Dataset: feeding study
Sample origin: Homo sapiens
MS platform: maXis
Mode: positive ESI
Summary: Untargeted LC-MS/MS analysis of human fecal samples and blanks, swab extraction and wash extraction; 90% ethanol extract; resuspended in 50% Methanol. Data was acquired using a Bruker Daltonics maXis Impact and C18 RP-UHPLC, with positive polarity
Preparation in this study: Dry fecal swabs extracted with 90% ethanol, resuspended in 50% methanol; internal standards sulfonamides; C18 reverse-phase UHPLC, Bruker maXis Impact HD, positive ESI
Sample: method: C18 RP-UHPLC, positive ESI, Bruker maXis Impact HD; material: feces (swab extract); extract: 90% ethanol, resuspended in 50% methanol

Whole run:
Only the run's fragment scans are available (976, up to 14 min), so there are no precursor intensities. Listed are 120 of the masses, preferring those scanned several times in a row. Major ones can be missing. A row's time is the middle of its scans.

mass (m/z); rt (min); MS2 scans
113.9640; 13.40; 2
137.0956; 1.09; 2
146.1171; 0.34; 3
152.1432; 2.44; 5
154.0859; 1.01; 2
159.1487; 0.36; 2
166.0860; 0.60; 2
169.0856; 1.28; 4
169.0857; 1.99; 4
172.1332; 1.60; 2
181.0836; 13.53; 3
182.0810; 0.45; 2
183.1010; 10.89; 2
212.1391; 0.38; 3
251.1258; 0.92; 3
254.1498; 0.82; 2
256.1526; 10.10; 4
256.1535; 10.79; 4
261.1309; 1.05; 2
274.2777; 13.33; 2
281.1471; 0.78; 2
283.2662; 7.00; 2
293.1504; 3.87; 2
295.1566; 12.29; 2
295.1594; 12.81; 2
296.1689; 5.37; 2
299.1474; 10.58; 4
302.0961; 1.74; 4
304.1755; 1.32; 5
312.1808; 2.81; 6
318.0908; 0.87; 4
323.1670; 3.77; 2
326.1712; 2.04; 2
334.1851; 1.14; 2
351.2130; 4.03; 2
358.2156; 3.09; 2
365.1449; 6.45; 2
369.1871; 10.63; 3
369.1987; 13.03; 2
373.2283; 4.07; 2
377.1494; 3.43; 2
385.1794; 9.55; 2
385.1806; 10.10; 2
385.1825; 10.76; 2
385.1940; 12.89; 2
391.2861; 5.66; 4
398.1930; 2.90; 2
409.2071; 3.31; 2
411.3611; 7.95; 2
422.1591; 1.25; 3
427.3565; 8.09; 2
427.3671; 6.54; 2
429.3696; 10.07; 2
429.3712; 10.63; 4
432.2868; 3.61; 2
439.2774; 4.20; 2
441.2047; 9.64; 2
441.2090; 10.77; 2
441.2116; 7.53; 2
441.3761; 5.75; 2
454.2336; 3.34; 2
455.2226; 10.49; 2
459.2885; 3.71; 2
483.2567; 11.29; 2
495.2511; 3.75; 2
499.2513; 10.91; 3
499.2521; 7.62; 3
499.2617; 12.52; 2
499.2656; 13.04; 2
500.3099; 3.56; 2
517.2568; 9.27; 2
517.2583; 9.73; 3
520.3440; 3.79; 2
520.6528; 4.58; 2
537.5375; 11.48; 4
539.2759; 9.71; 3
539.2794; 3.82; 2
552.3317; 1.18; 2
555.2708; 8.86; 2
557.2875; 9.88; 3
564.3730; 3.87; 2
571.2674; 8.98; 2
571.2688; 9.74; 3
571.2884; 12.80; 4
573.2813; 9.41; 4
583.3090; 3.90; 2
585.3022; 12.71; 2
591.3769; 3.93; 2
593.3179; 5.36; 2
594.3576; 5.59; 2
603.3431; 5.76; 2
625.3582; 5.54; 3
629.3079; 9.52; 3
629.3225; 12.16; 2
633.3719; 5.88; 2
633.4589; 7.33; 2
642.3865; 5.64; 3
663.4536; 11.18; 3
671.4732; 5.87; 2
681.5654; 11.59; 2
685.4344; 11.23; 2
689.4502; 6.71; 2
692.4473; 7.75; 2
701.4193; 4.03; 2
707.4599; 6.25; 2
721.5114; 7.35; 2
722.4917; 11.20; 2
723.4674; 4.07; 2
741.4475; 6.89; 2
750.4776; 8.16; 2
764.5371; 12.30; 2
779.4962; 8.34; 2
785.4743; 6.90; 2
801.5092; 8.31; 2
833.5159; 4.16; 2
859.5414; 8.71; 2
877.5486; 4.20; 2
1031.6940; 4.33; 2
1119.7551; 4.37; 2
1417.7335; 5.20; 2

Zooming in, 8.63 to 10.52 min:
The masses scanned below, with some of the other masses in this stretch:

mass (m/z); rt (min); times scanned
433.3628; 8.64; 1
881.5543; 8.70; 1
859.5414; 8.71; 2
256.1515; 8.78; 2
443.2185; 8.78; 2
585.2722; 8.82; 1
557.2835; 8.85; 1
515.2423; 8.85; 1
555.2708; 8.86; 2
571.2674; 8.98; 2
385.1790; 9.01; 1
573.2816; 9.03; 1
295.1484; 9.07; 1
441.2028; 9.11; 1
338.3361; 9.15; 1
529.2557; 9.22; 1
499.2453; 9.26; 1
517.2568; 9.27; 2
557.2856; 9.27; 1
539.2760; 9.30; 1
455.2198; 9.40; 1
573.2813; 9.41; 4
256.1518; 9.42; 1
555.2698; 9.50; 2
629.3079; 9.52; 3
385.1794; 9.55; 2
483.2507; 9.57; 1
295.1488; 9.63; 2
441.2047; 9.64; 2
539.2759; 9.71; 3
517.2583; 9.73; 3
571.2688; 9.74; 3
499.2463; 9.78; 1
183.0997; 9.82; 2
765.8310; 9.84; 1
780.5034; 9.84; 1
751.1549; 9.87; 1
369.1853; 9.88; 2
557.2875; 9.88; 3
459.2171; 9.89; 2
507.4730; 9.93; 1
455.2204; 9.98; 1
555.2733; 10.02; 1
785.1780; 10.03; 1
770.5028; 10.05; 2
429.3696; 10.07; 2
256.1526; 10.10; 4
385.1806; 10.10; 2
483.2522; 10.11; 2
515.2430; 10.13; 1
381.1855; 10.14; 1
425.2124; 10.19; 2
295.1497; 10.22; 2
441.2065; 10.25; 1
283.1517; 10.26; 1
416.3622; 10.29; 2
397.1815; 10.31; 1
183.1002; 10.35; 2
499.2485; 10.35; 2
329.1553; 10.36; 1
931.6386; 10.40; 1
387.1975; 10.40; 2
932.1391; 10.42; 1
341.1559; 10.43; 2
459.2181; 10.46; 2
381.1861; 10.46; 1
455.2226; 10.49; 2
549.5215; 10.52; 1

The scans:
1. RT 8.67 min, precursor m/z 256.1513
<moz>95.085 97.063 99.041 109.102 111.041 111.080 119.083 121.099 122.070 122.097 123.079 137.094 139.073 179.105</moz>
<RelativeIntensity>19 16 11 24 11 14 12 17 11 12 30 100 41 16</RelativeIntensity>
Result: No confident formula. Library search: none.

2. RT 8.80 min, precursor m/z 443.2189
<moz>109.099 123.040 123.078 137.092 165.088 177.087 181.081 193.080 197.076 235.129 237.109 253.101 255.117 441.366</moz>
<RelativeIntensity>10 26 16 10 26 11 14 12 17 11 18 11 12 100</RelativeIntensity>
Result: No confident formula. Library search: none.

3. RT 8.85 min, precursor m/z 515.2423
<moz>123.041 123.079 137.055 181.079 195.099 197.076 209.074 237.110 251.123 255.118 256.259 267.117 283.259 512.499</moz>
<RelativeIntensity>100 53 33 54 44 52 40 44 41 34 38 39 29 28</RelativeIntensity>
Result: Tentative composition C21H35N6O9+. This spectrum alone may not be enough to confirm it. Confidence 0.64.
Fragment ions:
  283.259 = C14H31N6+
  195.099 = C7H11N6O+
  137.055 = C3H9N2O4+

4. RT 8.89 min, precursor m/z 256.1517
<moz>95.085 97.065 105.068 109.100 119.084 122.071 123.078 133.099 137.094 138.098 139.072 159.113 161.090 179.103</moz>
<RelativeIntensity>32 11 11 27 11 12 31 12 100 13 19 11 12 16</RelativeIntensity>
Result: Low-mass fragments fit 109.100 C8H13+. No confident formula. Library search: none.

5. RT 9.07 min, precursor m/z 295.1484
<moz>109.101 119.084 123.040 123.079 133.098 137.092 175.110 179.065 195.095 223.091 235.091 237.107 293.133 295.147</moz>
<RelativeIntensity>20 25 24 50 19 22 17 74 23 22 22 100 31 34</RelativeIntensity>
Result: Low-mass fragments fit 109.101 C8H13+. No confident formula. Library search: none.

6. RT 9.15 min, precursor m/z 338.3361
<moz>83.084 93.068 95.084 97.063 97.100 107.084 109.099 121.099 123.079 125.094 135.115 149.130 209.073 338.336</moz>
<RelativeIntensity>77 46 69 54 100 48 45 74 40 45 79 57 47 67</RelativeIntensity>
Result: Low-mass fragments fit 97.100 C7H13+, 83.084 C6H11+. No confident formula. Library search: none.

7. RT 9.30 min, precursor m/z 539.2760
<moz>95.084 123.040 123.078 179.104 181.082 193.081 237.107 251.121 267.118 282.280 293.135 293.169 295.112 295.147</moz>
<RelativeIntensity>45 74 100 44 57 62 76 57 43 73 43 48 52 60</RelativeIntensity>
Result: No confident formula. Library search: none.

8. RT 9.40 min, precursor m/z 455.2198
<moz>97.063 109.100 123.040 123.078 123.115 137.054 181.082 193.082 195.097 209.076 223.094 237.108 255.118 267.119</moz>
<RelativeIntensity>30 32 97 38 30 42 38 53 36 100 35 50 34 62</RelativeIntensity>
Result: No confident formula. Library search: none.

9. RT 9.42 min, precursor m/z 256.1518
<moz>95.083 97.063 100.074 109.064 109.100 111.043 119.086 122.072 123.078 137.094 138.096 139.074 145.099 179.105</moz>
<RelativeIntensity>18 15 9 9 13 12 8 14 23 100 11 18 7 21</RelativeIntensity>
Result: No confident formula. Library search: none.

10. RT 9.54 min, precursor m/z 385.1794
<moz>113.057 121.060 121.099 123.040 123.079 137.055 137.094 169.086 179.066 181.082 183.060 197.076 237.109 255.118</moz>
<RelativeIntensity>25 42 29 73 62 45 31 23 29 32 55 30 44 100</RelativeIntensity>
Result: No confident formula. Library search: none.

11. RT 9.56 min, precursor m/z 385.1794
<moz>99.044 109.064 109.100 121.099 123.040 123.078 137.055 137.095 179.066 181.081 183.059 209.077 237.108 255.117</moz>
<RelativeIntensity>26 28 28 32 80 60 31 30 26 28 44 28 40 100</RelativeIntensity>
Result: No confident formula. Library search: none.

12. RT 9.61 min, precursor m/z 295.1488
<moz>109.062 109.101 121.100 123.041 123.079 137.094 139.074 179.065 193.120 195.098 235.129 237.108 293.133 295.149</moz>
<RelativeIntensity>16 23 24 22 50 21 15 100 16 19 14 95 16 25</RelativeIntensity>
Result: Tentative composition C11H23N2O7+. This spectrum alone may not be enough to confirm it. Confidence 0.56.
Possible structures for C11H22N2O7 [M+H]+ (probability):
  0.10 NCCCC(NCC(=O)C(O)C(O)C(O)CO)C(=O)O
  0.04 NC(CCCNCC(=O)C(O)C(O)C(O)CO)C(=O)O (in silico)
  0.86 none of these
Fragment ions:
  295.149 = C11H23N2O7+ (precursor)
  237.108 = C8H17N2O6+ (C3H6O lost)
  235.129 = C9H19N2O5+ (C2H4O2 lost)
  195.098 = C6H15N2O5+ (C5H8O2 lost)
  179.065 = C5H11N2O5+ (C6H12O2 lost)
  123.041 = C2H7N2O4+ (C9H16O3 lost)
  121.100 = C9H13+
  109.101 = C8H13+ (C3H10N2O7 lost)

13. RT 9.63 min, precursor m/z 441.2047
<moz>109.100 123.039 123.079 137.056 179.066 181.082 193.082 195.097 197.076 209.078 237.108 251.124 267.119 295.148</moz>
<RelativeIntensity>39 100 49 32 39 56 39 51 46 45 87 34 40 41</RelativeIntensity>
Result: Precursor loses C6H10O4 to 295.148. Formula candidates: C21H33N2O6S+ 0.14. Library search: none.

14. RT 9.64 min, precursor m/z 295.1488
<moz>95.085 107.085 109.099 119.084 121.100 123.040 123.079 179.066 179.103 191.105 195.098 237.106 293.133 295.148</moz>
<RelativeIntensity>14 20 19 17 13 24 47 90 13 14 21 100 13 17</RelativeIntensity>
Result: Tentative composition C14H24NaO5+. This spectrum alone may not be enough to confirm it. Confidence 0.56.
Fragment ions:
  295.148 = C14H24NaO5+ (precursor)
  195.098 = C9H16NaO3+ (C5H8O2 lost)
  191.105 = C12H15O2+
  179.103 = C9H16NaO2+ (C5H8O3 lost)
  121.100 = C9H13+ (C5H11NaO5 lost)
  119.084 = C9H11+
  107.085 = C8H11+ (C6H13NaO5 lost)
  95.085 = C7H11+

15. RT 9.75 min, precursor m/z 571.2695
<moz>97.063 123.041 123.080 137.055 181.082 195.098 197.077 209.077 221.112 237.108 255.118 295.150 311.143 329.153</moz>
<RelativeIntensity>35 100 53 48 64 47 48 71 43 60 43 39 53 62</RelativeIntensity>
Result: No confident formula. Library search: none.

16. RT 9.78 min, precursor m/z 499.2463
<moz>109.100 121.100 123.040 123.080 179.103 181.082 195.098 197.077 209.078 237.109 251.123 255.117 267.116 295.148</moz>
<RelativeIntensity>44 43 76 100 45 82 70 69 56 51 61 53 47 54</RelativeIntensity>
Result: Low-mass fragments fit 121.100 C9H13+. No confident formula. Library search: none.

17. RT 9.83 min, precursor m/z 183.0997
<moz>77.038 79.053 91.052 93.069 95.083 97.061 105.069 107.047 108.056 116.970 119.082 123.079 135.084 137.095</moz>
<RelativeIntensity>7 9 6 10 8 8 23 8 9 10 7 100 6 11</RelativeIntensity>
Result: Precursor loses CH2O2 to 137.095. No confident formula. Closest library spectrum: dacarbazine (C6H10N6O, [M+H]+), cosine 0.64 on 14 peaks; too weak to name it.

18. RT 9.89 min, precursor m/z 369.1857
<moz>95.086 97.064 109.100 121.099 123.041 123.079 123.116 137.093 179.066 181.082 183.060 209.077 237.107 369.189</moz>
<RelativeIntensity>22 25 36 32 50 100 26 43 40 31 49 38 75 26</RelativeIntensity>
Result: Tentative composition C17H30NaO7+. A better scan would help confirm this. Confidence 0.76.
Fragment ions:
  369.189 = C17H30NaO7+ (precursor)
  209.077 = C9H14NaO4+ (C8H16O3 lost)
  181.082 = C8H14NaO3+ (C9H16O4 lost)
  137.093 = C7H14NaO+
  123.116 = C9H15+
  123.041 = C5H8NaO2+
  97.064 = C6H9O+
  95.086 = C7H11+

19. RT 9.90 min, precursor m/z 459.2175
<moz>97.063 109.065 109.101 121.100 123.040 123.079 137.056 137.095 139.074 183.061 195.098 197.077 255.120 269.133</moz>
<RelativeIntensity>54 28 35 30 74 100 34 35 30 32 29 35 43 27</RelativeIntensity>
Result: Low-mass fragments fit 109.101 C8H13+. No confident formula. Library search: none.

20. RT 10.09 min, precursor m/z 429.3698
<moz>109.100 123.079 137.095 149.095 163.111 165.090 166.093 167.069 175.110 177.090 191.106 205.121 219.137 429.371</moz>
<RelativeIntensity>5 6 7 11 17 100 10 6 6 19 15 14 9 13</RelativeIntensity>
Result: Tentative composition C29H49O2+. Confidence 0.58.
Fragment ions:
  429.371 = C29H49O2+ (precursor)
  219.137 = C14H19O2+
  205.121 = C13H17O2+
  191.106 = C12H15O2+
  177.090 = C11H13O2+
  165.090 = C10H13O2+
  163.111 = C11H15O+
  149.095 = C10H13O+
  137.095 = C9H13O+
  109.100 = C8H13+

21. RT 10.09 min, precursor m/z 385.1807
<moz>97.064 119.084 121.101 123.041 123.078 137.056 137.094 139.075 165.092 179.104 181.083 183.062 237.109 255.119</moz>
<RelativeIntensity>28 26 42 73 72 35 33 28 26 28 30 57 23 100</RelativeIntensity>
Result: Low-mass fragments fit 121.101 C9H13+. Formula candidates: C17H30NaO8+ 0.09. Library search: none.

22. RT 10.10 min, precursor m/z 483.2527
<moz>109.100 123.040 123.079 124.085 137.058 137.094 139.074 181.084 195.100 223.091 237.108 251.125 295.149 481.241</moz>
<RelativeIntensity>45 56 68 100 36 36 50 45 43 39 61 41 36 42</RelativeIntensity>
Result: No confident formula. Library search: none.

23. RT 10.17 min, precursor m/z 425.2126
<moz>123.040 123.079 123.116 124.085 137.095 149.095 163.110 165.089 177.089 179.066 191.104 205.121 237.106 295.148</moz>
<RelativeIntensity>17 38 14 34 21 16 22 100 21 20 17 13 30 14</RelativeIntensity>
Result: Ion C20H34NaO8+, likely [M+Na]+ of C20H34O8; structure open. A better scan would help confirm this. Confidence 0.75.
Fragment ions:
  205.121 = C13H17O2+
  191.104 = C10H16NaO2+
  179.066 = C8H12NaO3+
  163.110 = C9H16NaO+
  149.095 = C10H13O+
  137.095 = C9H13O+
  123.116 = C9H15+
  123.040 = C5H8NaO2+

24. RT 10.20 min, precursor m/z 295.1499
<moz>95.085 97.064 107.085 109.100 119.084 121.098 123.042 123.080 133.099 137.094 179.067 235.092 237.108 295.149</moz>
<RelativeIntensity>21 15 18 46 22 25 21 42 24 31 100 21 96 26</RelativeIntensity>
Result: Tentative composition C14H24NaO5+. May be an in-source fragment. Confidence 0.59.
Fragment ions:
  295.149 = C14H24NaO5+ (precursor)
  237.108 = C11H18NaO4+ (C3H6O lost)
  235.092 = C11H16NaO4+ (C3H8O lost)
  179.067 = C8H12NaO3+ (C6H12O2 lost)
  137.094 = C7H14NaO+ (C7H10O4 lost)
  123.042 = C5H8NaO2+ (C9H16O3 lost)
  119.084 = C9H11+
  109.100 = C8H13+ (C6H11NaO5 lost)
  107.085 = C8H11+ (C6H13NaO5 lost)
  97.064 = C6H9O+ (C8H15NaO4 lost)
  95.085 = C7H11+

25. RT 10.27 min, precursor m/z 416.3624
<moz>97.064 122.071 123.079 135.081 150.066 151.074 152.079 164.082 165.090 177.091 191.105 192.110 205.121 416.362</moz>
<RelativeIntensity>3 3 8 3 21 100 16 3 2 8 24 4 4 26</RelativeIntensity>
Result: Formula candidates: C26H46N3O+ 0.18. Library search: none.

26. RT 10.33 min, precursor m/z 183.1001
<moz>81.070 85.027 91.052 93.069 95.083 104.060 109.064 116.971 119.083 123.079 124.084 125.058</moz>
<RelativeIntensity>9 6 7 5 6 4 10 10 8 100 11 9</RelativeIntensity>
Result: Tentative composition C10H15O3+. A better scan would help confirm this. Confidence 0.85.
Fragment ions:
  109.064 = C7H9O+ (C3H6O2 lost)
  93.069 = C7H9+ (C3H6O3 lost)
  81.070 = C6H9+ (C4H6O3 lost)

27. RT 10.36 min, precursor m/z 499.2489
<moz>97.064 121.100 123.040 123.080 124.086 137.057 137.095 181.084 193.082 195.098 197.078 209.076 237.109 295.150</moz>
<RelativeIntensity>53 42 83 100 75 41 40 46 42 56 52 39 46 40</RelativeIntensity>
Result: Tentative composition C23H40NaO10+. Confidence 0.56.
Fragment ions:
  295.150 = C14H24NaO5+
  237.109 = C11H18NaO4+
  197.078 = C8H14NaO4+
  195.098 = C9H16NaO3+
  193.082 = C9H14NaO3+
  181.084 = C8H14NaO3+
  137.095 = C9H13O+
  137.057 = C6H10NaO2+
  123.040 = C5H8NaO2+
  121.100 = C9H13+
  97.064 = C6H9O+

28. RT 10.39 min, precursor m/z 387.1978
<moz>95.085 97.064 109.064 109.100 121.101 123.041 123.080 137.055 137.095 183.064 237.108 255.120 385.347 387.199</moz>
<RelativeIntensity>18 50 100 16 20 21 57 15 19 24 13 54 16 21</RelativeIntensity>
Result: Low-mass fragments fit 121.101 C9H13+, 95.085 C7H11+. No confident formula. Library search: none.

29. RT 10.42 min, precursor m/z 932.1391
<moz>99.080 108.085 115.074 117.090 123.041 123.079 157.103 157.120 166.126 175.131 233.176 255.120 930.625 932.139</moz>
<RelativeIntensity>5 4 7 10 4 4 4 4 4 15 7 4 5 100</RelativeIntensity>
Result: No confident formula. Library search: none.

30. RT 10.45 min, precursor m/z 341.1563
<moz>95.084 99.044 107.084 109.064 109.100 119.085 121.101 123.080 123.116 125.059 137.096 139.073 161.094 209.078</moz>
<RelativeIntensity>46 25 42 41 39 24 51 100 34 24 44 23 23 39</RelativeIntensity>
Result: Tentative composition C15H26NaO7+. This spectrum alone may not be enough to confirm it. Confidence 0.68.
Fragment ions:
  209.078 = C9H14NaO4+ (C6H12O3 lost)
  161.094 = C9H14NaO+ (C6H12O6 lost)
  139.073 = C6H12NaO2+
  137.096 = C9H13O+
  125.059 = C7H9O2+
  123.116 = C9H15+
  121.101 = C9H13+
  119.085 = C9H11+
  109.100 = C8H13+
  109.064 = C7H9O+
  107.084 = C8H11+
  99.044 = C5H7O2+
  95.084 = C7H11+

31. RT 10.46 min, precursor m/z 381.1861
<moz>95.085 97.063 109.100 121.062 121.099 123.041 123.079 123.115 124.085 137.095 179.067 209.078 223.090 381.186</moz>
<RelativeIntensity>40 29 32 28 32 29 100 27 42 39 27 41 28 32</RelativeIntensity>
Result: Ion C18H30NaO7+, likely [M+Na]+ of C18H30O7; structure open. A better scan would help confirm this. Confidence 0.80.
Fragment ions:
  381.186 = C18H30NaO7+ (precursor)
  209.078 = C9H14NaO4+ (C9H16O3 lost)
  179.067 = C8H12NaO3+
  137.095 = C9H13O+
  123.041 = C5H8NaO2+
  121.062 = C6H10NaO+
  109.100 = C8H13+
  97.063 = C6H9O+
  95.085 = C7H11+

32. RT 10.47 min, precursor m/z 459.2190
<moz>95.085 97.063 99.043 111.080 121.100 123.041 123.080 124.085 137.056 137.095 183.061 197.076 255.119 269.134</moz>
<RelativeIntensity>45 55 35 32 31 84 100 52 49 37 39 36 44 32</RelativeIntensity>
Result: Tentative composition C20H36NaO10+. Another ion of the same compound would help confirm this. Confidence 0.85.
Fragment ions:
  269.134 = C12H22NaO5+ (C8H14O5 lost)
  255.119 = C11H20NaO5+
  183.061 = C7H12NaO4+
  137.095 = C9H13O+
  137.056 = C6H10NaO2+
  123.041 = C5H8NaO2+
  121.100 = C9H13+
  111.080 = C7H11O+
  99.043 = C5H7O2+
  97.063 = C4H10NaO+
  95.085 = C7H11+

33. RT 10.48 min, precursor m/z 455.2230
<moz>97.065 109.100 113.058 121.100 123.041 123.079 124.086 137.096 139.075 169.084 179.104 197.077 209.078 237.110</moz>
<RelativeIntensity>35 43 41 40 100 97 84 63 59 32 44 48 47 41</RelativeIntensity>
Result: Ion C21H36NaO9+, likely [M+Na]+ of C21H36O9; structure open. A better scan would help confirm this. Confidence 0.82.
Fragment ions:
  209.078 = C9H14NaO4+
  197.077 = C8H14NaO4+
  179.104 = C9H16NaO2+
  169.084 = C7H14NaO3+
  139.075 = C8H11O2+
  137.096 = C9H13O+
  123.041 = C5H8NaO2+
  109.100 = C8H13+
  97.065 = C6H9O+

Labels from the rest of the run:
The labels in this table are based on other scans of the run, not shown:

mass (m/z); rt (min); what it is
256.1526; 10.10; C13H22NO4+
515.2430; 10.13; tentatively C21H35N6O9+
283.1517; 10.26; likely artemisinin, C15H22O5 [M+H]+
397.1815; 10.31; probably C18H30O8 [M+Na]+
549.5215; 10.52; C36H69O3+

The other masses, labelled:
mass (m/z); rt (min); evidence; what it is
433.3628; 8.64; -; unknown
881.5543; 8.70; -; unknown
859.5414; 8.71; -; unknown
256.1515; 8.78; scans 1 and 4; unknown
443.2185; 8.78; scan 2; unknown
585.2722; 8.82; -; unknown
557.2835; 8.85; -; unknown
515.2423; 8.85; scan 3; tentatively C21H35N6O9+
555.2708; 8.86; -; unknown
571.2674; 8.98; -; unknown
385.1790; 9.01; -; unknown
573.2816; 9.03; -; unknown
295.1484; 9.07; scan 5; unknown
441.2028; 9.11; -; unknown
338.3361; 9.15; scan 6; unknown
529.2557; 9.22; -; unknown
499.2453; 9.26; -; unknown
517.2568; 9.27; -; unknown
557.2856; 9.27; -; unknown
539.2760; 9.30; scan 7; unknown
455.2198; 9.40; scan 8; unknown
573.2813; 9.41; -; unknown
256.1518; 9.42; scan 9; unknown
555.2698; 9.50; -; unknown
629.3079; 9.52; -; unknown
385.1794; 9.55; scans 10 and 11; unknown
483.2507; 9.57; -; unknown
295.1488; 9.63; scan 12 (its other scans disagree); tentatively C11H23N2O7+
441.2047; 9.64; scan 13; unknown
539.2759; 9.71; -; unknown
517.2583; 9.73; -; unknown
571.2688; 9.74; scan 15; unknown
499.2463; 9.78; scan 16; unknown
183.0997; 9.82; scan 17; unknown
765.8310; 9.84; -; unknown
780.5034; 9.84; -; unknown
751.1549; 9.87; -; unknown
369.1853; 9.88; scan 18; tentatively C17H30NaO7+
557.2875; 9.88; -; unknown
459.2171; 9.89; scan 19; unknown
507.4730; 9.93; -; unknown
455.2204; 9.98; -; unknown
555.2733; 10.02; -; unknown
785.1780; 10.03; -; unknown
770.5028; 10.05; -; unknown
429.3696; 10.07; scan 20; tentatively C29H49O2+
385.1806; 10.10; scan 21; unknown
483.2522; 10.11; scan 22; unknown
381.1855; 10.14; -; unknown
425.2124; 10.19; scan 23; probably C20H34O8 [M+Na]+
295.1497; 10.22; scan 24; tentatively C14H24NaO5+
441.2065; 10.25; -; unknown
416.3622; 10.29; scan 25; unknown
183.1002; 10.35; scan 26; tentatively C10H15O3+
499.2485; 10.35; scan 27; tentatively C23H40NaO10+
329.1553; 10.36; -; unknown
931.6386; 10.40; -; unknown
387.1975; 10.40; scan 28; unknown
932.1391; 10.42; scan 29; unknown
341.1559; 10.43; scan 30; tentatively C15H26NaO7+
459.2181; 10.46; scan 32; tentatively C20H36NaO10+
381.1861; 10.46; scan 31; probably C18H30O7 [M+Na]+
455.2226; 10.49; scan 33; probably C21H36O9 [M+Na]+